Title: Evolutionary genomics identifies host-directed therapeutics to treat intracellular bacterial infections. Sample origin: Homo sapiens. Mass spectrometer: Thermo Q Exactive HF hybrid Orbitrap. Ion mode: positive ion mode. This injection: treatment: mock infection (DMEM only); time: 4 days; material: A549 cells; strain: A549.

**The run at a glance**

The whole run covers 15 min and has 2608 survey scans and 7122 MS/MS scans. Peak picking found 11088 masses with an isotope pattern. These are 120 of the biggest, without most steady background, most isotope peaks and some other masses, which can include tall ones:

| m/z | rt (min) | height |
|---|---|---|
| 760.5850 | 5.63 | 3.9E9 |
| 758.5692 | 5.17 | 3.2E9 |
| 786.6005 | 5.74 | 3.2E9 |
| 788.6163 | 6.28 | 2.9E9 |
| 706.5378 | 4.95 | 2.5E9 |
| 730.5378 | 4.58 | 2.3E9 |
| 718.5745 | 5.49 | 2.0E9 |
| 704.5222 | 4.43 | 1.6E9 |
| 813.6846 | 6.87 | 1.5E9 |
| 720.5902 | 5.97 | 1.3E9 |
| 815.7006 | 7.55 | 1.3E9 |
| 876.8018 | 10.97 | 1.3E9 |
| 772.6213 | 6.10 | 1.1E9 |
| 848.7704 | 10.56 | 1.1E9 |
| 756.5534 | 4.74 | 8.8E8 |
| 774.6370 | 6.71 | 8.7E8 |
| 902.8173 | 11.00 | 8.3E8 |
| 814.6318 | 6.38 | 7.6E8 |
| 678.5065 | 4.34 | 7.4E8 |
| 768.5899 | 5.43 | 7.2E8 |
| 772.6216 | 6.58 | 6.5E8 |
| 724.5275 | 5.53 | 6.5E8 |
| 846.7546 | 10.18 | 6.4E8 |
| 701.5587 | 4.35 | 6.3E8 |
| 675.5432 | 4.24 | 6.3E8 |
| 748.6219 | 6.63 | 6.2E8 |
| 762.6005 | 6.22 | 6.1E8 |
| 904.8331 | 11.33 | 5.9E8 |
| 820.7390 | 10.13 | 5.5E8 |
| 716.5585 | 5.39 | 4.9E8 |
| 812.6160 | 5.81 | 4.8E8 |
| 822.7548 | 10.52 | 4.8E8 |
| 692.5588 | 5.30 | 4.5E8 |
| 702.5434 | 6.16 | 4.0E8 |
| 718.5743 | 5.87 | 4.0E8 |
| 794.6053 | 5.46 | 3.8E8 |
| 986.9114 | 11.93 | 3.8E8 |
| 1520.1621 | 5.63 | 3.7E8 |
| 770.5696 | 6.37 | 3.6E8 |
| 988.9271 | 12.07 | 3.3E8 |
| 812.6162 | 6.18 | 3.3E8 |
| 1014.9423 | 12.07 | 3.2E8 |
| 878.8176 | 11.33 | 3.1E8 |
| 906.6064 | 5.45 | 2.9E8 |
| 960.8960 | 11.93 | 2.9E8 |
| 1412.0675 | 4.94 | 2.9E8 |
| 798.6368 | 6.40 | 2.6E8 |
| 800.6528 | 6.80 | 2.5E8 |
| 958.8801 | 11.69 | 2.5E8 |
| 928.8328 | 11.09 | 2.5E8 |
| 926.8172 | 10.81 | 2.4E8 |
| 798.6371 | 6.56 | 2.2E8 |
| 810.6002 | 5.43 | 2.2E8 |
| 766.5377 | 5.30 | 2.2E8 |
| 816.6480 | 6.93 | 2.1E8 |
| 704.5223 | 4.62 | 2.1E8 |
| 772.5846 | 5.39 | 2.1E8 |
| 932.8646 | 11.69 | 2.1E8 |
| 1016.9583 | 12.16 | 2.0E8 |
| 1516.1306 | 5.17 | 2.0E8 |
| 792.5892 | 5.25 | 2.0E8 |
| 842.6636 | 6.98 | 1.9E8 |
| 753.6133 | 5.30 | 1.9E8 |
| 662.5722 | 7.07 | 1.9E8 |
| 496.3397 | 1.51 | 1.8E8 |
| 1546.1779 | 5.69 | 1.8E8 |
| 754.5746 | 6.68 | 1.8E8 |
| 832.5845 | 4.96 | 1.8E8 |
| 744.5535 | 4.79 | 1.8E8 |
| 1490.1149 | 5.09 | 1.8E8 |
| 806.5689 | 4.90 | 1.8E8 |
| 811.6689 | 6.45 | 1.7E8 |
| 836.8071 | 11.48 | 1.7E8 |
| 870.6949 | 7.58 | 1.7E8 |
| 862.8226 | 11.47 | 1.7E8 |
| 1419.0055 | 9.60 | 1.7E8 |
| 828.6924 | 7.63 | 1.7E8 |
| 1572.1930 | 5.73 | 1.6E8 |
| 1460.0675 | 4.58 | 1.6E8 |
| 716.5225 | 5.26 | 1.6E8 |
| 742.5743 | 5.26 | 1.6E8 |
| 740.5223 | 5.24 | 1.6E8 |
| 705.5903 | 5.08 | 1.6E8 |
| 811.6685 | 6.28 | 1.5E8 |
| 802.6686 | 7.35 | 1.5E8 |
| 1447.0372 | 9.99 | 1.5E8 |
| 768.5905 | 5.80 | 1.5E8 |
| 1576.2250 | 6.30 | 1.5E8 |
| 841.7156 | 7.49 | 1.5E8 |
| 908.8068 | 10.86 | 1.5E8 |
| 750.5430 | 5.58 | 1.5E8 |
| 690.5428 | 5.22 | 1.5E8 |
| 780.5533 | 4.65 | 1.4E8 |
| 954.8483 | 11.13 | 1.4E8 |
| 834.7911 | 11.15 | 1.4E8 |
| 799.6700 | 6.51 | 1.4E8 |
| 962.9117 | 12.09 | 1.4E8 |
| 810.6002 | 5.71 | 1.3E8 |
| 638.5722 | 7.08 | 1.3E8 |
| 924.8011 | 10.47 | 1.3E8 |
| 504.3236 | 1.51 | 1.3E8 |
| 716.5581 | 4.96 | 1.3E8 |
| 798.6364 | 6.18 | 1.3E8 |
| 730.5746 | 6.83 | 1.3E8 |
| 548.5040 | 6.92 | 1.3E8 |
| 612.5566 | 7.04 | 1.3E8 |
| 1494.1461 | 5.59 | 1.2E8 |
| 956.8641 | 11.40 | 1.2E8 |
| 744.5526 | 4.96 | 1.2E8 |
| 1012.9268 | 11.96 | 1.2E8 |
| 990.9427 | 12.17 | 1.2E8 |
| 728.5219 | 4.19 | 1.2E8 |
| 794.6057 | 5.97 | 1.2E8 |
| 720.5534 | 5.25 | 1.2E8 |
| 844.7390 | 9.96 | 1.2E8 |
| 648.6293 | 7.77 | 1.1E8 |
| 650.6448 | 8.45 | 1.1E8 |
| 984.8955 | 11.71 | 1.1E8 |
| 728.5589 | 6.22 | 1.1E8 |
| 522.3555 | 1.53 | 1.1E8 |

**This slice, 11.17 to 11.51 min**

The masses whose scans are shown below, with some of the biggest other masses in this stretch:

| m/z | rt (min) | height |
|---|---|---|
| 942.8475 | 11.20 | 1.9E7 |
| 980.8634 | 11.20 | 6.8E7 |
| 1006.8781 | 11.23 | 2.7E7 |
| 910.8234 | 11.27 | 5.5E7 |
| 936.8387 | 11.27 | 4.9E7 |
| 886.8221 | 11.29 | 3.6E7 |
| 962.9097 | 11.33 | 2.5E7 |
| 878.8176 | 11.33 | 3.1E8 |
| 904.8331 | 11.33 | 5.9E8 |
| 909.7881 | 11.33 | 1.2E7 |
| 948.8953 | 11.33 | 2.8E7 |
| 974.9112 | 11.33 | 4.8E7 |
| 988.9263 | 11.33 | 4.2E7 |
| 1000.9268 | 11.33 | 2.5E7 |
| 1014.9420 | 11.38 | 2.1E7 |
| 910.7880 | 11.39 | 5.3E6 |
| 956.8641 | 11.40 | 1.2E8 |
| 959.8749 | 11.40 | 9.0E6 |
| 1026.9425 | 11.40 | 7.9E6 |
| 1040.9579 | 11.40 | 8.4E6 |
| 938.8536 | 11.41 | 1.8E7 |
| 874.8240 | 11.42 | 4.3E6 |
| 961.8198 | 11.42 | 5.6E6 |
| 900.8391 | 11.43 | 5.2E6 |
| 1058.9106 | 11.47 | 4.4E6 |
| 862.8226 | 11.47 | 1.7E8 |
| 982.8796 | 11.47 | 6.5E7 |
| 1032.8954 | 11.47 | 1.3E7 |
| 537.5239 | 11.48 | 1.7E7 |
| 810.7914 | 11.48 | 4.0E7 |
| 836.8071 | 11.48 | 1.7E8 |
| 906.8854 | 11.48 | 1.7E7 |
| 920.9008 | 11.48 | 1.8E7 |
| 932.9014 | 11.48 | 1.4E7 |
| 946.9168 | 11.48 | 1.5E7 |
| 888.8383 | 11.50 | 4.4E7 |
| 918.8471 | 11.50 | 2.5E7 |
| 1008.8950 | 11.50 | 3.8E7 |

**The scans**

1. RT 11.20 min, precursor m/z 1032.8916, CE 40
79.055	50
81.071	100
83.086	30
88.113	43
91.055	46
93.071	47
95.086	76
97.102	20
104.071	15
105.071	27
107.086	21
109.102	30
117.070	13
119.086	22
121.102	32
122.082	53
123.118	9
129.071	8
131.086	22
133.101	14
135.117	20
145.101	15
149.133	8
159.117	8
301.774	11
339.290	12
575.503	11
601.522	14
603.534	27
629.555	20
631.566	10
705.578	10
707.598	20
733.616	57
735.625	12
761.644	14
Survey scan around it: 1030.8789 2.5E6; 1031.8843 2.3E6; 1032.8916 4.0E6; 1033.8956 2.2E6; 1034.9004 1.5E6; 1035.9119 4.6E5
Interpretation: Best ion formula, uncertain: C67H118NO6+.
Fragment ions: 733.616 = C49H81O4+ | 629.555 = C41H73O4+ | 601.522 = C39H69O4+ | 339.290 = C21H39O3+ | 159.117 = C12H15+ | 149.133 = C11H17+ | 135.117 = C10H15+ | 133.101 = C10H13+ | 131.086 = C10H11+ | 129.071 = C10H9+ | 123.118 = C9H15+ | 121.102 = C9H13+ | 119.086 = C9H11+ | 117.070 = C9H9+ | 109.102 = C8H13+ | 107.086 = C8H11+ | 105.071 = C8H9+ | 97.102 = C7H13+ | 95.086 = C7H11+ | 93.071 = C7H9+ | 91.055 = C7H7+ | 83.086 = C6H11+ | 81.071 = C6H9+ | 79.055 = C6H7+

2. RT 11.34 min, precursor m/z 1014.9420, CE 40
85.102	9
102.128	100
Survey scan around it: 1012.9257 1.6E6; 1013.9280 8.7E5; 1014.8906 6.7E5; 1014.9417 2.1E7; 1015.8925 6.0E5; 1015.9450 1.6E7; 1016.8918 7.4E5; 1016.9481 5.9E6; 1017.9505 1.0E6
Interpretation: Best ion formula, uncertain: C65H124NO6+. Class: Glycerolipids.
Fragment ions: 85.102 = C6H13+

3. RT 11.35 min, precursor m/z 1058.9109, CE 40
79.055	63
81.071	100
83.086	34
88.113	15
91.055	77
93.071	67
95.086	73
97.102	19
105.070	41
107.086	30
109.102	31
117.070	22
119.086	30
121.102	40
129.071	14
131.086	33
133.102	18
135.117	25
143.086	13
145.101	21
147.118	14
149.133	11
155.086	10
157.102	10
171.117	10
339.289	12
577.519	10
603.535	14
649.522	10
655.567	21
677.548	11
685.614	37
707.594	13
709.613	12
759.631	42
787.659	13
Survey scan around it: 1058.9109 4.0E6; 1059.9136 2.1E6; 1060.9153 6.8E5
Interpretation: Best ion formula, uncertain: C69H120NO6+.
Fragment ions: 759.631 = C51H83O4+ | 649.522 = C43H69O4+ | 171.117 = C13H15+ | 157.102 = C12H13+ | 155.086 = C12H11+ | 149.133 = C11H17+ | 147.118 = C11H15+ | 143.086 = C11H11+ | 135.117 = C10H15+ | 133.102 = C10H13+ | 131.086 = C10H11+ | 129.071 = C10H9+ | 121.102 = C9H13+ | 119.086 = C9H11+ | 117.070 = C9H9+ | 109.102 = C8H13+ | 107.086 = C8H11+ | 105.070 = C8H9+ | 97.102 = C7H13+ | 95.086 = C7H11+ | 93.071 = C7H9+ | 91.055 = C7H7+ | 83.086 = C6H11+ | 81.071 = C6H9+ | 79.055 = C6H7+

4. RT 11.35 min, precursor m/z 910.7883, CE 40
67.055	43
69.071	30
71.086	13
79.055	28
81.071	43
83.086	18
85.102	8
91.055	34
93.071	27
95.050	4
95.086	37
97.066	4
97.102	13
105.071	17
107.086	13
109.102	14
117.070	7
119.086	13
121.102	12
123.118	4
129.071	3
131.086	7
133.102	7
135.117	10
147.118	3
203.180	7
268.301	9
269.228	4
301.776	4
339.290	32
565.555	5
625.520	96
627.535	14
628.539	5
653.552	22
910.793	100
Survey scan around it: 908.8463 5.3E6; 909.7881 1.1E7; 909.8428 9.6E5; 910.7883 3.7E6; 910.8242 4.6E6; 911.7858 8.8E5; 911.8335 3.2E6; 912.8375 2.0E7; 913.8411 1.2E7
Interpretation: Best ion formula, uncertain: C57H106NaO6+. The spectrum may be mixed.

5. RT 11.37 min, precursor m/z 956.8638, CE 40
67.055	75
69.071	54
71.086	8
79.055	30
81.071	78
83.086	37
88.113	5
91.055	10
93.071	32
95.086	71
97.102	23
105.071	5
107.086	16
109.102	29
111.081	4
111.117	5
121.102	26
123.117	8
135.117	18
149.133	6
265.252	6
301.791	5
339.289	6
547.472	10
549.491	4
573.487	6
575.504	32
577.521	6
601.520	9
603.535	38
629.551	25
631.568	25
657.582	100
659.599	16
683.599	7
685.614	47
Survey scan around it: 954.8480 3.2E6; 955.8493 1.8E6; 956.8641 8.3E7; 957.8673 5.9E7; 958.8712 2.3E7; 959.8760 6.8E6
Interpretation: [M+NH4]+ of TG 58:4, C61H110O6 (rule-based lipid annotation).
Fragment ions: 683.599 = C45H79O4+ | 631.568 = C41H75O4+ | 577.521 = C37H69O4+ | 549.491 = C35H65O4+ | 149.133 = C11H17+ | 135.117 = C10H15+ | 123.117 = C9H15+ | 121.102 = C9H13+ | 111.117 = C8H15+ | 111.081 = C7H11O+ | 109.102 = C8H13+ | 107.086 = C8H11+ | 105.071 = C8H9+ | 97.102 = C7H13+ | 95.086 = C7H11+ | 93.071 = C7H9+ | 91.055 = C7H7+ | 88.113 = C5H14N+ | 83.086 = C6H11+ | 81.071 = C6H9+ | 79.055 = C6H7+ | 71.086 = C5H11+ | 69.071 = C5H9+ | 67.055 = C5H7+

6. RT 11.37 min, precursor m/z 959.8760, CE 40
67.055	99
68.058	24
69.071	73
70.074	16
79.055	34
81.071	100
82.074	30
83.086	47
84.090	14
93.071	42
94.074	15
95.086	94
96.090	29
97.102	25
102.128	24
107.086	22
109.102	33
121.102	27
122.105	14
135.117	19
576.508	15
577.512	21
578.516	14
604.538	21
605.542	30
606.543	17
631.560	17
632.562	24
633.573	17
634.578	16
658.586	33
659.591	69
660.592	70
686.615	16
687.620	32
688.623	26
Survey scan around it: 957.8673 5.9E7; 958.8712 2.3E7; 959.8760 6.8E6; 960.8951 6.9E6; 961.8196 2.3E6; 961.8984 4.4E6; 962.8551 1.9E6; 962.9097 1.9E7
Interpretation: Best ion formula, uncertain: C60H115N2O6+. This ion alone may not settle the call.
Fragment ions: 687.620 = C44H81NO4+• | 659.591 = C42H77NO4+• | 633.573 = C40H75NO4+• | 605.542 = C38H71NO4+• | 578.516 = C36H68NO4+ | 577.512 = C36H67NO4+• | 135.117 = C10H15+ | 121.102 = C9H13+ | 109.102 = C8H13+ | 107.086 = C8H11+ | 102.128 = C6H16N+ | 97.102 = C7H13+ | 95.086 = C7H11+ | 93.071 = C7H9+ | 83.086 = C6H11+ | 81.071 = C6H9+ | 79.055 = C6H7+ | 69.071 = C5H9+ | 67.055 = C5H7+

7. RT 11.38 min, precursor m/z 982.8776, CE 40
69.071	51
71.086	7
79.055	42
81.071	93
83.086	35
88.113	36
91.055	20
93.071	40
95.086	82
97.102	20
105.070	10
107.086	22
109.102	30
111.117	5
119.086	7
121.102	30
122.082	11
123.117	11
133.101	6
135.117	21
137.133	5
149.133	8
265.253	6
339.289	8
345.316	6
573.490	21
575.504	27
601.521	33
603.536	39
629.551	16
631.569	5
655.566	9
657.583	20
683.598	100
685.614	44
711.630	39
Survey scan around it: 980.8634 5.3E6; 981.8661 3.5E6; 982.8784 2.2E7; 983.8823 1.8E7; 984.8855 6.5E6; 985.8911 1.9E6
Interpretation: Best ion formula, uncertain: C61H117NNaO6+. This ion alone may not settle the call.
Fragment ions: 711.630 = C45H84NaO4+ | 685.614 = C43H82NaO4+ | 683.598 = C43H80NaO4+ | 657.583 = C41H78NaO4+ | 655.566 = C41H76NaO4+ | 629.551 = C39H74NaO4+ | 603.536 = C37H72NaO4+ | 575.504 = C35H68NaO4+ | 345.316 = C24H41O+ | 339.289 = C19H40NaO3+ | 149.133 = C11H17+ | 137.133 = C10H17+ | 135.117 = C10H15+ | 133.101 = C10H13+ | 123.117 = C9H15+ | 122.082 = C4H12NO3+ | 121.102 = C9H13+ | 119.086 = C9H11+ | 111.117 = C8H15+ | 109.102 = C8H13+ | 107.086 = C8H11+ | 105.070 = C8H9+ | 97.102 = C7H13+ | 95.086 = C7H11+ | 93.071 = C7H9+ | 91.055 = C7H7+ | 88.113 = C5H14N+ | 83.086 = C6H11+ | 81.071 = C6H9+ | 79.055 = C6H7+ | 71.086 = C5H11+ | 69.071 = C5H9+

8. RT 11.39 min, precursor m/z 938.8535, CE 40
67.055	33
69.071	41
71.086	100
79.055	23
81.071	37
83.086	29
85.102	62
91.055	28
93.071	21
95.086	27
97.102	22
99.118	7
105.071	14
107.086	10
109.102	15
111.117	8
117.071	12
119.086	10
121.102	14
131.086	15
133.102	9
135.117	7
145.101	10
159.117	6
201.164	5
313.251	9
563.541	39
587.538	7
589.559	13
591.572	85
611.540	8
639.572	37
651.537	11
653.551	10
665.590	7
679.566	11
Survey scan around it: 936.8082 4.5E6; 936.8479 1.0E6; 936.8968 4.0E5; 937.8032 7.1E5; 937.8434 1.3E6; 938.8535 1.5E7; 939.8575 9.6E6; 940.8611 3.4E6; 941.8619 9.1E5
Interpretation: Best ion formula, uncertain: C61H112NO5+.
Fragment ions: 665.590 = C45H77O3+ | 589.559 = C39H73O3+ | 201.164 = C15H21+ | 159.117 = C12H15+ | 145.101 = C11H13+ | 135.117 = C10H15+ | 133.102 = C10H13+ | 131.086 = C10H11+ | 121.102 = C9H13+ | 119.086 = C9H11+ | 117.071 = C9H9+ | 111.117 = C8H15+ | 109.102 = C8H13+ | 107.086 = C8H11+ | 105.071 = C8H9+ | 99.118 = C7H15+ | 97.102 = C7H13+ | 95.086 = C7H11+ | 93.071 = C7H9+ | 91.055 = C7H7+ | 85.102 = C6H13+ | 83.086 = C6H11+ | 81.071 = C6H9+ | 79.055 = C6H7+ | 71.086 = C5H11+ | 69.071 = C5H9+ | 67.055 = C5H7+

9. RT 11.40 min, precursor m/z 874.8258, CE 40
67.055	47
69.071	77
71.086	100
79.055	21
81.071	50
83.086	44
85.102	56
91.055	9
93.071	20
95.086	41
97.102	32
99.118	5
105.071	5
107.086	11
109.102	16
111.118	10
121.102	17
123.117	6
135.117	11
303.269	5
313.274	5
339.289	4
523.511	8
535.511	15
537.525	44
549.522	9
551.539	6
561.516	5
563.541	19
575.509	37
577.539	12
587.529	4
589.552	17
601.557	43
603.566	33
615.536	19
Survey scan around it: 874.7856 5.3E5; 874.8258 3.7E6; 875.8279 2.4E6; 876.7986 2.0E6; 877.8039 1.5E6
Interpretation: Best ion formula, uncertain: C56H108NO5+. This ion alone may not settle the call.
Fragment ions: 601.557 = C40H73O3+ | 575.509 = C37H67O4+ | 563.541 = C37H71O3+ | 535.511 = C35H67O3+ | 523.511 = C34H67O3+ | 303.269 = C21H35O+ | 135.117 = C10H15+ | 123.117 = C9H15+ | 121.102 = C9H13+ | 111.118 = C8H15+ | 109.102 = C8H13+ | 107.086 = C8H11+ | 105.071 = C8H9+ | 99.118 = C7H15+ | 97.102 = C7H13+ | 95.086 = C7H11+ | 93.071 = C7H9+ | 91.055 = C7H7+ | 85.102 = C6H13+ | 83.086 = C6H11+ | 81.071 = C6H9+ | 79.055 = C6H7+ | 71.086 = C5H11+ | 69.071 = C5H9+ | 67.055 = C5H7+

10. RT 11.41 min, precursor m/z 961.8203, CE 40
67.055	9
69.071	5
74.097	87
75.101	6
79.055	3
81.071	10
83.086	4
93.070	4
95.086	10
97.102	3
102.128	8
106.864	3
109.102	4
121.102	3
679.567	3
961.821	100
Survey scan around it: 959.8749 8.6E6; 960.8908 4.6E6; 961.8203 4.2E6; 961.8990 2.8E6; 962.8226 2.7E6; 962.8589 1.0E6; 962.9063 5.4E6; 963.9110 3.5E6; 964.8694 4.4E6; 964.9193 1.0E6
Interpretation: Comes out with scan 5, and the two masses fit one molecule, C61H110O6, as [M+NH4]+ there and [M+Na]+ here. The ion is then C61H110NaO6+.

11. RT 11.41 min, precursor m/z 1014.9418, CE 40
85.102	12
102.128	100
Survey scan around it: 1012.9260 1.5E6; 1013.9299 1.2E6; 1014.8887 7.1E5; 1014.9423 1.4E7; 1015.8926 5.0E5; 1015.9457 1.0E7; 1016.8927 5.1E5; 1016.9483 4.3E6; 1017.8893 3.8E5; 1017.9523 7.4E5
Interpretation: Best ion formula, uncertain: C65H124NO6+.
Fragment ions: 85.102 = C6H13+

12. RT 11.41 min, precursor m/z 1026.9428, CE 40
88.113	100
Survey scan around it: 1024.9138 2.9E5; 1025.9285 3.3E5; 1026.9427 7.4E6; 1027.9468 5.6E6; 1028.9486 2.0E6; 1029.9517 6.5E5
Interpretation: Best ion formula, uncertain: C66H124NO6+.

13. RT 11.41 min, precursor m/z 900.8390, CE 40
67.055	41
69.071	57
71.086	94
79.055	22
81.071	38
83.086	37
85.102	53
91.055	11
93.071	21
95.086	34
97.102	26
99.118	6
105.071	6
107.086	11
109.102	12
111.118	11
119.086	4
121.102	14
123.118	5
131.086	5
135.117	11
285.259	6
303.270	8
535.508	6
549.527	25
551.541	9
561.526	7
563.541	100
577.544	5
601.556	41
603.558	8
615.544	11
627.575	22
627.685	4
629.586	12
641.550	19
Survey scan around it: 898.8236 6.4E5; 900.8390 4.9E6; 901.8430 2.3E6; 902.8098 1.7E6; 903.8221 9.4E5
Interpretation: Best ion formula, uncertain: C58H110NO5+. This ion alone may not settle the call.
Fragment ions: 627.685 = C45H87+ | 627.575 = C42H75O3+ | 563.541 = C37H71O3+ | 561.526 = C37H69O3+ | 551.541 = C36H71O3+ | 549.527 = C36H69O3+ | 303.270 = C21H35O+ | 285.259 = C21H33+ | 135.117 = C10H15+ | 131.086 = C10H11+ | 123.118 = C9H15+ | 121.102 = C9H13+ | 119.086 = C9H11+ | 111.118 = C8H15+ | 109.102 = C8H13+ | 107.086 = C8H11+ | 105.071 = C8H9+ | 99.118 = C7H15+ | 97.102 = C7H13+ | 95.086 = C7H11+ | 93.071 = C7H9+ | 91.055 = C7H7+ | 85.102 = C6H13+ | 83.086 = C6H11+ | 81.071 = C6H9+ | 79.055 = C6H7+ | 71.086 = C5H11+ | 69.071 = C5H9+ | 67.055 = C5H7+

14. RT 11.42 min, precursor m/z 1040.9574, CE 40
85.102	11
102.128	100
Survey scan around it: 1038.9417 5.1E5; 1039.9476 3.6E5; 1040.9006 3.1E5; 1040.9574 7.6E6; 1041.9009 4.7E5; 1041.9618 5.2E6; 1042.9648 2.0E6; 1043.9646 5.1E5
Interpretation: Best ion formula, uncertain: C67H126NO6+.
Fragment ions: 85.102 = C6H13+

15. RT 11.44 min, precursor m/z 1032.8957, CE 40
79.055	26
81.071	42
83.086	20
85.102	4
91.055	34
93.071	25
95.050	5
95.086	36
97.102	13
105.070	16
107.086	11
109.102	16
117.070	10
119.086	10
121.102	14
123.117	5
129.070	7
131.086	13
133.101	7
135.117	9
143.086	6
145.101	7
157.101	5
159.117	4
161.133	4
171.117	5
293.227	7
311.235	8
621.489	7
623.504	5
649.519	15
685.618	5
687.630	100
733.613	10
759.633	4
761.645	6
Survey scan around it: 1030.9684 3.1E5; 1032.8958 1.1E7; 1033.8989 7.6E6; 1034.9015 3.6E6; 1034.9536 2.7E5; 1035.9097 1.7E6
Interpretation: Composition C67H118NO6+; not identified further.
Fragment ions: 759.633 = C51H83O4+ | 685.618 = C45H81O4+ | 161.133 = C12H17+ | 159.117 = C12H15+ | 157.101 = C12H13+ | 145.101 = C11H13+ | 143.086 = C11H11+ | 135.117 = C10H15+ | 133.101 = C10H13+ | 131.086 = C10H11+ | 129.070 = C10H9+ | 123.117 = C9H15+ | 121.102 = C9H13+ | 119.086 = C9H11+ | 117.070 = C9H9+ | 109.102 = C8H13+ | 107.086 = C8H11+ | 105.070 = C8H9+ | 97.102 = C7H13+ | 95.086 = C7H11+ | 95.050 = C6H7O+ | 93.071 = C7H9+ | 91.055 = C7H7+ | 85.102 = C6H13+ | 83.086 = C6H11+ | 81.071 = C6H9+ | 79.055 = C6H7+

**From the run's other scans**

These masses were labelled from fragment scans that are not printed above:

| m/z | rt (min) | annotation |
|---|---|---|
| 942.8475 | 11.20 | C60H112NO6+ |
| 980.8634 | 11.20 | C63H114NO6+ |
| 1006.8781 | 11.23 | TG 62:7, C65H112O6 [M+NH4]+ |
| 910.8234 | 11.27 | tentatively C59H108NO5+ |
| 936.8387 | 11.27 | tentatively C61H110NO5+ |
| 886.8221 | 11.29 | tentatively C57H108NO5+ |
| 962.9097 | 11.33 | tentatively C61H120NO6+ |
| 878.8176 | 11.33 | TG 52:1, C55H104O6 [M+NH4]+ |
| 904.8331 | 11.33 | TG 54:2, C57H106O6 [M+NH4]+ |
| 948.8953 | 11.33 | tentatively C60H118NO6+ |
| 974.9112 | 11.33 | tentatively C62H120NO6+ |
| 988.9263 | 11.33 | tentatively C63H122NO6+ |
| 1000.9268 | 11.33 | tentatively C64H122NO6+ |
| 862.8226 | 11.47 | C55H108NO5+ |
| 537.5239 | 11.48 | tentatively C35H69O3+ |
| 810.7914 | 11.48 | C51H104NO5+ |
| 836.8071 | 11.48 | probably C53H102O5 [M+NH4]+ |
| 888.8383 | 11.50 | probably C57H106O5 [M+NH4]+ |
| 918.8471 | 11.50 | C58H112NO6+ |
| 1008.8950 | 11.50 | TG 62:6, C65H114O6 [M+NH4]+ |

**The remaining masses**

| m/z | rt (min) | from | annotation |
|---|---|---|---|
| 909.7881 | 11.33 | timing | probably [M+Na]+ of the molecule that gives 904.8331 (TG 54:2) |
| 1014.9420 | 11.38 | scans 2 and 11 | tentatively C65H124NO6+ |
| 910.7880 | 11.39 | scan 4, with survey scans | probably an isotope peak of 909.7881 |
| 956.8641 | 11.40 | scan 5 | TG 58:4, C61H110O6 [M+NH4]+ |
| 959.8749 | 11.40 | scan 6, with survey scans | probably an isotope peak of 956.8641, and not the ion that its scan alone suggests |
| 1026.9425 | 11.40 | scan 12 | tentatively C66H124NO6+ |
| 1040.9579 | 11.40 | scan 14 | tentatively C67H126NO6+ |
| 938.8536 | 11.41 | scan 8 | tentatively C61H112NO5+ |
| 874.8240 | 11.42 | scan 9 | tentatively C56H108NO5+ |
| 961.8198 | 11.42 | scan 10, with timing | probably [M+Na]+ of the molecule that gives 956.8641 (TG 58:4) |
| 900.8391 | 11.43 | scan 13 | tentatively C58H110NO5+ |
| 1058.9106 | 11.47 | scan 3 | tentatively C69H120NO6+ |
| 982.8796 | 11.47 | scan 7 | tentatively C61H117NNaO6+ |
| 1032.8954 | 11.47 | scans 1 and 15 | tentatively C67H118NO6+ |
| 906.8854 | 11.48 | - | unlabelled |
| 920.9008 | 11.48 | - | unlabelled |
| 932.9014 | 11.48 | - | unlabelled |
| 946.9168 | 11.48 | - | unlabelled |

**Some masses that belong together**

- At 11.33 min, 2 masses probably come from one molecule, TG 54:2 (C57H106O6): 904.8331 [M+NH4]+ and 909.7881 [M+Na]+.
- At 11.40 min, 2 masses probably come from one molecule, TG 58:4 (C61H110O6): 956.8641 [M+NH4]+ and 961.8198 [M+Na]+.